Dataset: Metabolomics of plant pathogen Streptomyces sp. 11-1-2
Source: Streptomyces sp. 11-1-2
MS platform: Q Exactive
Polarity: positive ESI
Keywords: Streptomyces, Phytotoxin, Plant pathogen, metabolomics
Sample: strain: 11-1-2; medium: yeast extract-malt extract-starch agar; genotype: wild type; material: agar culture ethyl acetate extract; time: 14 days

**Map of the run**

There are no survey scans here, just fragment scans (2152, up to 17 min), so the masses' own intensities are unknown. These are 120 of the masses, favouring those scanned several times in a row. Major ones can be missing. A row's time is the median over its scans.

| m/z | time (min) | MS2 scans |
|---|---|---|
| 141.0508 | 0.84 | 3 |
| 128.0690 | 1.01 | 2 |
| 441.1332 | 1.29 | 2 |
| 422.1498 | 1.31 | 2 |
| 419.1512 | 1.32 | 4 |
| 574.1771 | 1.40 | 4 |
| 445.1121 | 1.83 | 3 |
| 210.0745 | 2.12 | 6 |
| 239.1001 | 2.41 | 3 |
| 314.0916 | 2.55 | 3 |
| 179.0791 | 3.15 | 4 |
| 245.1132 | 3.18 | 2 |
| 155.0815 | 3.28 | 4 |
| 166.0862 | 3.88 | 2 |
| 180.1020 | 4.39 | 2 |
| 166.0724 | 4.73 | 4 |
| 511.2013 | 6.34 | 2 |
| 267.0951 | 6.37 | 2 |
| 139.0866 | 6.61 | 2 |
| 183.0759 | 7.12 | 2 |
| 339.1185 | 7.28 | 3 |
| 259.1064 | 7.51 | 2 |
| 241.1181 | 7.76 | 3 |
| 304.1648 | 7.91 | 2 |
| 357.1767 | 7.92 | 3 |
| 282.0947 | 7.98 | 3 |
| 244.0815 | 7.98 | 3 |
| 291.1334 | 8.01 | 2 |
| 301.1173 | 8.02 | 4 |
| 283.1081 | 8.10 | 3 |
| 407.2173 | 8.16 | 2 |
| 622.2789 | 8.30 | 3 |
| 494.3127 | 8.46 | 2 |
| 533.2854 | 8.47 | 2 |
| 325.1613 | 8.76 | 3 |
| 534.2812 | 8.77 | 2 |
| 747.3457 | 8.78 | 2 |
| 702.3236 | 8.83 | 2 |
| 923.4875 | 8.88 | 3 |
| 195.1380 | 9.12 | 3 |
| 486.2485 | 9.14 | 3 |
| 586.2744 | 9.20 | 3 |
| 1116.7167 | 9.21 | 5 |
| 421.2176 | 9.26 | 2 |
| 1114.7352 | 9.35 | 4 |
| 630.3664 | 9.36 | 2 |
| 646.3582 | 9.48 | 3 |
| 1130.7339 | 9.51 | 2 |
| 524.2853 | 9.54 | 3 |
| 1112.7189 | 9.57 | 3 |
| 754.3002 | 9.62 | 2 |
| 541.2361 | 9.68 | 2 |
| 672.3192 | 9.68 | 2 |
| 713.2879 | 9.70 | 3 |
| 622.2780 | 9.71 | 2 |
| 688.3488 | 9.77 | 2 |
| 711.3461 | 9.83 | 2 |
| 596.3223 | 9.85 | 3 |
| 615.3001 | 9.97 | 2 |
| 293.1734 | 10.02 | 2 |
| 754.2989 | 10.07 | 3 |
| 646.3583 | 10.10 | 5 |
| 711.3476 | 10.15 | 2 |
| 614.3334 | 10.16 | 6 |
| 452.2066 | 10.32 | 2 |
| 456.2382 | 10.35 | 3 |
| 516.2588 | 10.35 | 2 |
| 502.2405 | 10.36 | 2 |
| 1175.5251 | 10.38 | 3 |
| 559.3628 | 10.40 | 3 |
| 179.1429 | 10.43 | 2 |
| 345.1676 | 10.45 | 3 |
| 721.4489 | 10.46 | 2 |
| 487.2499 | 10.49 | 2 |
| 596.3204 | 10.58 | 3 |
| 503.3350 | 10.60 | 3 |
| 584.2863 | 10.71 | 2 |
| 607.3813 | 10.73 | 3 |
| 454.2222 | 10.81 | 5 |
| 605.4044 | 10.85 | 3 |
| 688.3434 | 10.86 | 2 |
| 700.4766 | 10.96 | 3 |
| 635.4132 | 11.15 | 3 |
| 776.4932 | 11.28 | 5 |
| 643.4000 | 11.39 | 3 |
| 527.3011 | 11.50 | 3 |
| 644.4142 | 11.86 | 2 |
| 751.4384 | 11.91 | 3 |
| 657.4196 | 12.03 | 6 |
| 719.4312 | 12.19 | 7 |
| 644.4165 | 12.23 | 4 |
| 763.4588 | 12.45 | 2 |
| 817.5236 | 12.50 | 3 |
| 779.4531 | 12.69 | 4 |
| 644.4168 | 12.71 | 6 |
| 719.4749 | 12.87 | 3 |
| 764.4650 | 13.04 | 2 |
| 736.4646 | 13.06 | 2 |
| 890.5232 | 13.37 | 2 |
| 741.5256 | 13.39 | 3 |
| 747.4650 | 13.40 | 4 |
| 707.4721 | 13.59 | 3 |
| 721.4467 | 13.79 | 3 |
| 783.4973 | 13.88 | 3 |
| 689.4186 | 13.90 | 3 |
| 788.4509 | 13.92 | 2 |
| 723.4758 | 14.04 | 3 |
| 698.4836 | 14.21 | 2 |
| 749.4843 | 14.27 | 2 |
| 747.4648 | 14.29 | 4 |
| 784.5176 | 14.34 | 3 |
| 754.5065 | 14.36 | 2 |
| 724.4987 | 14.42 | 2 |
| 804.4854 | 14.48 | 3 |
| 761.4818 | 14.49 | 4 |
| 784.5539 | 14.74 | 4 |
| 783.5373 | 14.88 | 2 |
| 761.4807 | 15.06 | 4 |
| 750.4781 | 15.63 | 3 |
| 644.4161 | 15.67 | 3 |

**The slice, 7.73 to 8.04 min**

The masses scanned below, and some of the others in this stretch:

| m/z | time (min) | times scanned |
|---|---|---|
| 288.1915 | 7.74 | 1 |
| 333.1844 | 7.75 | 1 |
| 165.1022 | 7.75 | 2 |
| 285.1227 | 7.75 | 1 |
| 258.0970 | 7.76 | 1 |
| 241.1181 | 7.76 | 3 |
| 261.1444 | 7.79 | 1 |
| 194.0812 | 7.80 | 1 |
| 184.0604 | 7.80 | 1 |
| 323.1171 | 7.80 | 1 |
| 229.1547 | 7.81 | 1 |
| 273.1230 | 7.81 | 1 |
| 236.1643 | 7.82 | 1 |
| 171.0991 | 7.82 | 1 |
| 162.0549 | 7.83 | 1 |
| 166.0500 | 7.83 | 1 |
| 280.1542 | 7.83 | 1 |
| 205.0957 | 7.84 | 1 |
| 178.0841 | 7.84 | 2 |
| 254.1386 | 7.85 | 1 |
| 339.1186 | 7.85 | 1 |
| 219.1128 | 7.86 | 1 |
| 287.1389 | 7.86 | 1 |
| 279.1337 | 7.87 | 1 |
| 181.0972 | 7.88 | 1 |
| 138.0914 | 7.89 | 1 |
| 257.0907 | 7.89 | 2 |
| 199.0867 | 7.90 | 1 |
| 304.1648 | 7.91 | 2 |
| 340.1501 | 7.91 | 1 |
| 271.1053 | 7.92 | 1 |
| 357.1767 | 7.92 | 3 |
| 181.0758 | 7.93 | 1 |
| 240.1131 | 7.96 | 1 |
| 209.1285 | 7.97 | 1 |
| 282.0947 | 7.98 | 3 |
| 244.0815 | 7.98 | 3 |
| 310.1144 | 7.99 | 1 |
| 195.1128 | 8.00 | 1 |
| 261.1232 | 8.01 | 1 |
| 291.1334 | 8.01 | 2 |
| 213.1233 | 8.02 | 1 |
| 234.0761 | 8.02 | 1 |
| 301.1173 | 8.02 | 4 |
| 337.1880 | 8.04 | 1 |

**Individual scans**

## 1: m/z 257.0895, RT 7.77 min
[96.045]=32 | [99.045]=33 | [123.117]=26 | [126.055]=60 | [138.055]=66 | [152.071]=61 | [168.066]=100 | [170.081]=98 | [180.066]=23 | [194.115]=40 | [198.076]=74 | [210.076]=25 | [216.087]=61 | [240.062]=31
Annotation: C12H14N2NaO3+; most likely C12H14N2O3 as [M+Na]+. No structure assigned. Another ion of the same compound would help confirm this. Estimated probability 0.73.

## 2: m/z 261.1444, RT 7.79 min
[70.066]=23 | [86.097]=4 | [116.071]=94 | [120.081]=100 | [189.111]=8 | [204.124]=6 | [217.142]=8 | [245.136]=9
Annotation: Fragments: 204.124 C9H18NO4+, 120.081 C8H10N+, 116.071 C5H10NO2+, 86.097 C5H12N+, 70.066 C4H8N+. Composition C11H21N2O5+; not identified further. Estimated probability 0.98. Class: Carboxylic acids and derivatives.

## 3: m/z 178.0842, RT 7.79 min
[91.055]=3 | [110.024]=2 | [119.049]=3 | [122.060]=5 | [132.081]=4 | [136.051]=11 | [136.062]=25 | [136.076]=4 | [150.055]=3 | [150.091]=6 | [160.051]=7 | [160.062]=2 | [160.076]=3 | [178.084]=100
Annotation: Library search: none. Formula: undetermined. Low-mass fragments fit 136.076 C8H10NO+, 136.062 C5H6N5+, 122.060 C7H8NO+.

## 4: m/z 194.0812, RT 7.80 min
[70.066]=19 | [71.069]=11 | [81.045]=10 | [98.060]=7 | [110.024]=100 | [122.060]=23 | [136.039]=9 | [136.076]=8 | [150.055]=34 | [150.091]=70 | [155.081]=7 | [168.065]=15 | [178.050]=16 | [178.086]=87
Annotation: Fragments: 178.050 C9H8NO3+, 150.091 C9H12NO+, 150.055 C8H8NO2+, 122.060 C7H8NO+, 110.024 C5H4NO2+, 70.066 C4H8N+. Composition C10H12NO3+; not identified further. Estimated probability 0.97.

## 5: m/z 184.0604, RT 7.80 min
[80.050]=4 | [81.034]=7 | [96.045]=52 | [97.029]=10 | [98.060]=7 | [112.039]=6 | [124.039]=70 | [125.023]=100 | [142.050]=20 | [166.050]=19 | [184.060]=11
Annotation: Assigned product ions: 125.023 C6H5O3+, 124.039 C6H6NO2+. Composition C8H10NO4+; not identified further. Estimated probability 1.00.

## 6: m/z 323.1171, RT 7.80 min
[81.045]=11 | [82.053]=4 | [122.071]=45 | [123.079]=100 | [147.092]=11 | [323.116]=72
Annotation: Peaks explained: 122.071 C6H8N3+, 81.045 C4H5N2+. Composition C14H19N4O3S+; not identified further. Estimated probability 0.92. Class: Diazines.
Structure candidates, most likely first:
- 0.25 Cc1ncc(C[n+]2csc(CCOC(=O)CO)c2C)c(N)n1 as [M]+
- 0.04 CC(=O)OCCc1sc(=O)n(Cc2cnc(C)nc2N)c1C as [M+H]+ (in silico)
- 0.71 other

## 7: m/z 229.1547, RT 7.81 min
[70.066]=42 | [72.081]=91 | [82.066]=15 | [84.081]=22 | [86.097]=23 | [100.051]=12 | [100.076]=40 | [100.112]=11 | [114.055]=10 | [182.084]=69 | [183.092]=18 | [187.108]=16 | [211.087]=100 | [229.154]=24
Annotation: Fragment formulas: 187.108 C8H15N2O3+, 100.076 C5H10NO+, 86.097 C5H12N+, 84.081 C5H10N+, 72.081 C4H10N+, 70.066 C4H8N+. Best ion formula, uncertain: C11H21N2O3+. Estimated probability 0.63.

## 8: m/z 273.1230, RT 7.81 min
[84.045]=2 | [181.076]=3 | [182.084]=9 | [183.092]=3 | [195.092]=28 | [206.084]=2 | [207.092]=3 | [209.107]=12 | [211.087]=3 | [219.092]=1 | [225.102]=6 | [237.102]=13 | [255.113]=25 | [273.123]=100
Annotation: Assigned ions: 255.113 C15H15N2O2+, 237.102 C15H13N2O+, 195.092 C13H11N2+. C15H17N2O3+; most likely C15H16N2O3 as [M+H]+. No structure assigned. Estimated probability 0.98. Class: Harmala alkaloids.
Structure candidates for C15H16N2O3 [M+H]+, most likely first:
- 0.19 OCC(O)C(O)Cc1nccc2c1[nH]c1ccccc12 (in silico)
- 0.04 4-(9H-Pyrido[3,4-b]indol-1-yl)-1,2,4-butanetriol, OCC(O)CC(O)c1nccc2c1[nH]c1ccccc12
- 0.77 other

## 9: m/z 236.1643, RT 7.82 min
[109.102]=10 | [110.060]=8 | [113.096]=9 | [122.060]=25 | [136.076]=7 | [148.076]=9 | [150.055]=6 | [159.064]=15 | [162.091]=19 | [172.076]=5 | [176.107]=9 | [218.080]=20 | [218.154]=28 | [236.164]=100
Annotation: Assigned ions: 218.154 C14H20NO+, 162.091 C10H12NO+, 122.060 C7H8NO+. Composition C14H22NO2+; not identified further. Estimated probability 0.96.

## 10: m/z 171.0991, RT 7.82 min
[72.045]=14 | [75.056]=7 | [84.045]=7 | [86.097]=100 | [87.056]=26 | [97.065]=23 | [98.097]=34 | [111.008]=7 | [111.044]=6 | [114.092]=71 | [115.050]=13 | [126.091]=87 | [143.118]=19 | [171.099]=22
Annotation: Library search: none. Formula: undetermined. Low-mass fragments fit 126.091 C7H12NO+, 115.050 C4H7N2O2+, 114.092 C6H12NO+, 98.097 C6H12N+, 97.065 C6H9O+.

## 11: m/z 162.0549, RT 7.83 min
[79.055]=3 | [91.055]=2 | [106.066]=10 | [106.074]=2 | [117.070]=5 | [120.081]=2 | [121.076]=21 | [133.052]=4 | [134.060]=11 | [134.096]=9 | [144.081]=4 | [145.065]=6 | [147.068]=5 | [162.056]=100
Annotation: Fragments: 134.060 C8H8NO+, 106.066 C7H8N+, 91.055 C7H7+, 79.055 C6H7+. C9H8NO2+; most likely C9H7NO2 as [M+H]+. No structure assigned.

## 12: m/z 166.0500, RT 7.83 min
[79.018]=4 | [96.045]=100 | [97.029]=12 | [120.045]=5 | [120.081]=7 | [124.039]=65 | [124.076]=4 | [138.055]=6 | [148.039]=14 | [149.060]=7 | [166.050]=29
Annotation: Assigned product ions: 148.039 C8H6NO2+, 124.039 C6H6NO2+, 97.029 C5H5O2+, 96.045 C5H6NO+. Composition C8H8NO3+; not identified further. Estimated probability 0.99.

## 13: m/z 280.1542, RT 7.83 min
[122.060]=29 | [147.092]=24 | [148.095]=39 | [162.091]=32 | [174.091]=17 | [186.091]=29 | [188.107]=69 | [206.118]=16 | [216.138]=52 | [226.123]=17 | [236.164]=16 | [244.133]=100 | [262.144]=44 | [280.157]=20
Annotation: Assigned ions: 244.133 C15H18NO2+, 216.138 C14H18NO+, 188.107 C12H14NO+. Composition C15H22NO4+; not identified further. Estimated probability 1.00.

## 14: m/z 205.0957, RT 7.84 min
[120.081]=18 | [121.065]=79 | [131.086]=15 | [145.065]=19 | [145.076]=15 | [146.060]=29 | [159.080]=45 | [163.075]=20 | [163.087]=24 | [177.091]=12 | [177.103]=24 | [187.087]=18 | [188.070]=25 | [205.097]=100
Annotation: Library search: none. Formula: undetermined. Precursor loses NH3 to 188.070. Low-mass fragments fit 159.080 C11H11O+, 145.076 C9H9N2+, 131.086 C10H11+, 121.065 C8H9O+, 120.081 C8H10N+.

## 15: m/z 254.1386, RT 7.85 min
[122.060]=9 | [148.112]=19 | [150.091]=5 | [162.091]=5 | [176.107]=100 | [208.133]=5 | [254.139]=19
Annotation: Assigned product ions: 208.133 C12H18NO2+, 176.107 C11H14NO+, 162.091 C10H12NO+, 150.091 C9H12NO+, 148.112 C10H14N+, 122.060 C7H8NO+. C13H20NO4+; most likely C13H19NO4 as [M+H]+. No structure assigned. Estimated probability 0.82. Class: Carboxylic acids and derivatives.

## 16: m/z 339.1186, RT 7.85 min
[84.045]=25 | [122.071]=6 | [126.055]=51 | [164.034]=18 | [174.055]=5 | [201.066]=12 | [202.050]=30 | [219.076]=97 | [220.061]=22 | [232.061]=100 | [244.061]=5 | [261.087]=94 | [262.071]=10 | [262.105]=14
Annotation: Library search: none. Tentative formulas, best first: C15H19N2O7+, score 0.78. The first would be C15H18N2O7 as [M+H]+. Under C15H19N2O7+: fragments: 261.087 C13H13N2O4+, 232.061 C12H10NO4+, 219.076 C11H11N2O3+.

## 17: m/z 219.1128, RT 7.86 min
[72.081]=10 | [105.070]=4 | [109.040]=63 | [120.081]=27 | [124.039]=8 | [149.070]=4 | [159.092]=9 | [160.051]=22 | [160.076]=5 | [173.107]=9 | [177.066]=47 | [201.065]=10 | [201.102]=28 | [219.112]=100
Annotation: Peaks explained: 201.102 C12H13N2O+, 177.066 C9H9N2O2+, 120.081 C8H10N+, 109.040 C5H5N2O+. C12H15N2O2+; most likely C12H14N2O2 as [M+H]+. No structure assigned. Estimated probability 0.72.

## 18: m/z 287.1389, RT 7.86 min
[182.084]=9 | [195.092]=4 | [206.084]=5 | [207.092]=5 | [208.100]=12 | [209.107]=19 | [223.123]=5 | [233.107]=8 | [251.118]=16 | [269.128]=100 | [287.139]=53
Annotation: Assigned product ions: 269.128 C16H17N2O2+, 251.118 C16H15N2O+, 233.107 C16H13N2+, 209.107 C14H13N2+. Composition C16H19N2O3+; not identified further. Estimated probability 1.00. Class: Harmala alkaloids.

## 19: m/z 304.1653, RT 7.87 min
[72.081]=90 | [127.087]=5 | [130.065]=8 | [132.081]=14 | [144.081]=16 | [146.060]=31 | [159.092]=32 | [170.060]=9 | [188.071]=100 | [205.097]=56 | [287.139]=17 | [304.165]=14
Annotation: Fragments: 188.071 C11H10NO2+, 72.081 C4H10N+. Likely Val-trp, CC(C)C(N)C(=O)NC(Cc1c[nH]c2ccccc12)C(=O)O or a close isomer (C16H21N3O3, [M+H]+). Estimated probability 0.86. Class: Carboxylic acids and derivatives.

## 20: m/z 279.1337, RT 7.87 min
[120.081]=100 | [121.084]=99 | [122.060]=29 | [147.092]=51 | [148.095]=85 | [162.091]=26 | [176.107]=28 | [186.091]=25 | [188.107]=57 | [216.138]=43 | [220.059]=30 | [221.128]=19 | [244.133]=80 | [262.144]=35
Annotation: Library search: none. Formula: undetermined. Precursor loses C5H8O4 to 147.092. Low-mass fragments fit 162.091 C10H12NO+, 147.092 C9H11N2+, 122.060 C7H8NO+, 120.081 C8H10N+.

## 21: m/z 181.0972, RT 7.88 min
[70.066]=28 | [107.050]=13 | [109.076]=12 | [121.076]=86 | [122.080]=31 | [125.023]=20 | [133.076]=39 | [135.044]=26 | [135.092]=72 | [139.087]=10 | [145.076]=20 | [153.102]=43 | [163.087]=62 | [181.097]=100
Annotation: Assigned ions: 163.087 C9H11N2O+, 135.092 C8H11N2+, 121.076 C7H9N2+. Composition C9H13N2O2+; not identified further. Estimated probability 0.99.

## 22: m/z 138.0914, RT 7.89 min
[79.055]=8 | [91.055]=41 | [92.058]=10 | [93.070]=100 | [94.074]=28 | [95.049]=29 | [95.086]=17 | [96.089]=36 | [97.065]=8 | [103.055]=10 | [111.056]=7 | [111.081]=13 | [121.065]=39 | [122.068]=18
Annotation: Fragments: 121.065 C8H9O+, 95.049 C6H7O+, 93.070 C7H9+, 91.055 C7H7+. Composition C8H12NO+; not identified further. Estimated probability 1.00.

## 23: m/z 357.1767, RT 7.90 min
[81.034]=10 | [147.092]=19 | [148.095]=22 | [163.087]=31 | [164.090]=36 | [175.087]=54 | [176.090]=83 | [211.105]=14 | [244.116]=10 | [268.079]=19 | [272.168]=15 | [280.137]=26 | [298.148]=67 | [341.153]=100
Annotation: Composition C15H25N4O6+; not identified further. This scan alone may not settle the call. Estimated probability 0.97.

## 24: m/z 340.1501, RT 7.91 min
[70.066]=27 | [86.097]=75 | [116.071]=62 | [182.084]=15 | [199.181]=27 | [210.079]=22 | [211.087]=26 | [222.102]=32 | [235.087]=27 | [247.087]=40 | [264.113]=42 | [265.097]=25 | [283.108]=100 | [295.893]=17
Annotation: Composition C15H22N3O6+; not identified further. Another ion of the same compound would help confirm this.

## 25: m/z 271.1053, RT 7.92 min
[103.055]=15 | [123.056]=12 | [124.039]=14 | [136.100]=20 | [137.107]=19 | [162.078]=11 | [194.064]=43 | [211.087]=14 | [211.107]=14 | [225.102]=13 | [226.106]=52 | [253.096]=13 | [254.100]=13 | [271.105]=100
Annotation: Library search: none. Formula: undetermined. Precursor loses H2O to 253.096. Low-mass fragments fit 162.078 C7H8N5+, 137.107 C8H13N2+, 124.039 C6H6NO2+, 123.056 C6H7N2O+, 103.055 C8H7+.

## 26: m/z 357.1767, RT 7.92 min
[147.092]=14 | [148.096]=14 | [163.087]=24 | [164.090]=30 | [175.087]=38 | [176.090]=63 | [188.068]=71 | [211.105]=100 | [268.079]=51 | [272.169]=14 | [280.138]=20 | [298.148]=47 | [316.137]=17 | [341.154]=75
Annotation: Composition C15H25N4O6+; not identified further. This scan alone may not settle the call. Estimated probability 0.97.

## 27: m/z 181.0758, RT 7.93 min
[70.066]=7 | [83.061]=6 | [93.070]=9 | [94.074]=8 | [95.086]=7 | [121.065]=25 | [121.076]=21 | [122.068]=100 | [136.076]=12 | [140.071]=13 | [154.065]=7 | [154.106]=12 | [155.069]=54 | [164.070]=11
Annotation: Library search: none. Formula: undetermined.

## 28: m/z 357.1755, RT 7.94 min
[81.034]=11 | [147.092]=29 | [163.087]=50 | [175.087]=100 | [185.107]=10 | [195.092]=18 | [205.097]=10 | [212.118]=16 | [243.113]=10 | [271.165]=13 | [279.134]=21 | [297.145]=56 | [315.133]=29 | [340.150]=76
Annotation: Fragment formulas: 340.150 C15H22N3O6+, 175.087 C10H11N2O+. Composition C15H25N4O6+; not identified further. Estimated probability 0.99. Class: Benzene and substituted derivatives.

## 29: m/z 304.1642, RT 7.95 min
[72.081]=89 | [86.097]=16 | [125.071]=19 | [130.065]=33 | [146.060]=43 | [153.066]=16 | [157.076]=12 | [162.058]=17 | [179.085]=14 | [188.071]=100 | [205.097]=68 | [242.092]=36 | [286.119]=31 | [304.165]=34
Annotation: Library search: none. Formula: undetermined. Low-mass fragments fit 157.076 C10H9N2+, 153.066 C7H9N2O2+, 130.065 C9H8N+, 125.071 C6H9N2O+, 86.097 C5H12N+.

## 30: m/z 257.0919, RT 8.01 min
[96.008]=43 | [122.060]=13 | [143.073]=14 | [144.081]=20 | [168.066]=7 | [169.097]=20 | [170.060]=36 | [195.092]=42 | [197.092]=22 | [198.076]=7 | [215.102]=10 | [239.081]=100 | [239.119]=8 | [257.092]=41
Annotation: Assigned ions: 239.081 C14H11N2O2+, 195.092 C13H11N2+, 170.060 C11H8NO+, 144.081 C10H10N+, 122.060 C7H8NO+, 96.008 C4H2NO2+. Best ion formula, uncertain: C14H13N2O3+. Estimated probability 0.80.

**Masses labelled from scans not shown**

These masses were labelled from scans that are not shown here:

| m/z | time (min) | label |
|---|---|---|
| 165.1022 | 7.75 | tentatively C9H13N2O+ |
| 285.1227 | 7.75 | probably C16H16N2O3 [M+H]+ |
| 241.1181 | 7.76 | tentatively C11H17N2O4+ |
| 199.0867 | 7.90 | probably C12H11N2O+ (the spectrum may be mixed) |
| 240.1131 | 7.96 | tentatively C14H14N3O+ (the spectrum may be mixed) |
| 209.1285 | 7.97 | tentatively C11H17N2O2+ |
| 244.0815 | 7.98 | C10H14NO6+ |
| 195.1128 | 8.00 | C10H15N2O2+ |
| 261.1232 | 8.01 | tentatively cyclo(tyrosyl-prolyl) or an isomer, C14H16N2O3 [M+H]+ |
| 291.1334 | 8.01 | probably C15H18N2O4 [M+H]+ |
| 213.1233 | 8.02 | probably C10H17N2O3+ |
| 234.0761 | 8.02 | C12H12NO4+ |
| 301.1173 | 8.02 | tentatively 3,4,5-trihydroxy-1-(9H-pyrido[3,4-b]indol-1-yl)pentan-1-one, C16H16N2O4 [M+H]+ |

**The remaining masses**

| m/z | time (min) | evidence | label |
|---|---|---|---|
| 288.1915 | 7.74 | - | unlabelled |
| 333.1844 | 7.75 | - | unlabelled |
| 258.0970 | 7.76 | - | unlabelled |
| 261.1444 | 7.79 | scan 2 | C11H21N2O5+ |
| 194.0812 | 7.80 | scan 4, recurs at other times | C10H12NO3+ (perhaps background, or a peak's tail) |
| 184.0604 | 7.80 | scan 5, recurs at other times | C8H10NO4+ (perhaps background, or a peak's tail) |
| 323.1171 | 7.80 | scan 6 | C14H19N4O3S+ |
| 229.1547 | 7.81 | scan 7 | tentatively C11H21N2O3+ |
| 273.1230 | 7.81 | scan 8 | probably C15H16N2O3 [M+H]+ |
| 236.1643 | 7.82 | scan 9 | C14H22NO2+ |
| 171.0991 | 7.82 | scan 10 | unlabelled |
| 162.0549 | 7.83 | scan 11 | probably C9H7NO2 [M+H]+ |
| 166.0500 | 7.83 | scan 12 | C8H8NO3+ |
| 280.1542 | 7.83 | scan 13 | C15H22NO4+ |
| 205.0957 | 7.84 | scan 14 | unlabelled |
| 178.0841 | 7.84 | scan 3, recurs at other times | unlabelled (perhaps background, or a peak's tail) |
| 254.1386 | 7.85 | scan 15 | probably C13H19NO4 [M+H]+ |
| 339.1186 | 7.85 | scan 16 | unlabelled |
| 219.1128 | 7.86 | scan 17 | probably C12H14N2O2 [M+H]+ |
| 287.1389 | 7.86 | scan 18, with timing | probably [M+H-NH3]+ of the molecule that gives 304.1648 (likely Val-trp or an isomer) |
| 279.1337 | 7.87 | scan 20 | unlabelled |
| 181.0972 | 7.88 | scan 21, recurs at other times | C9H13N2O2+ (perhaps background, or a peak's tail) |
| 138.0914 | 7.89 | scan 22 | C8H12NO+ |
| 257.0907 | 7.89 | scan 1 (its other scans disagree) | probably C12H14N2O3 [M+Na]+ |
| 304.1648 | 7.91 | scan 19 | likely Val-trp or an isomer, C16H21N3O3 [M+H]+ |
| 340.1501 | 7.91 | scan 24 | probably C15H22N3O6+ |
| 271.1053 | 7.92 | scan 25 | unlabelled |
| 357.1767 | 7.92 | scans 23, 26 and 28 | probably C15H25N4O6+ |
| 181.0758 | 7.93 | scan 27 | unlabelled |
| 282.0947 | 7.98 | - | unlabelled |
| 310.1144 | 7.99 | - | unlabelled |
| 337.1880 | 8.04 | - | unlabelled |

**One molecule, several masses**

- At 7.91 min, 2 masses probably come from one molecule, likely Val-trp or an isomer (C16H21N3O3): 304.1648 [M+H]+ and 287.1389 [M+H-NH3]+.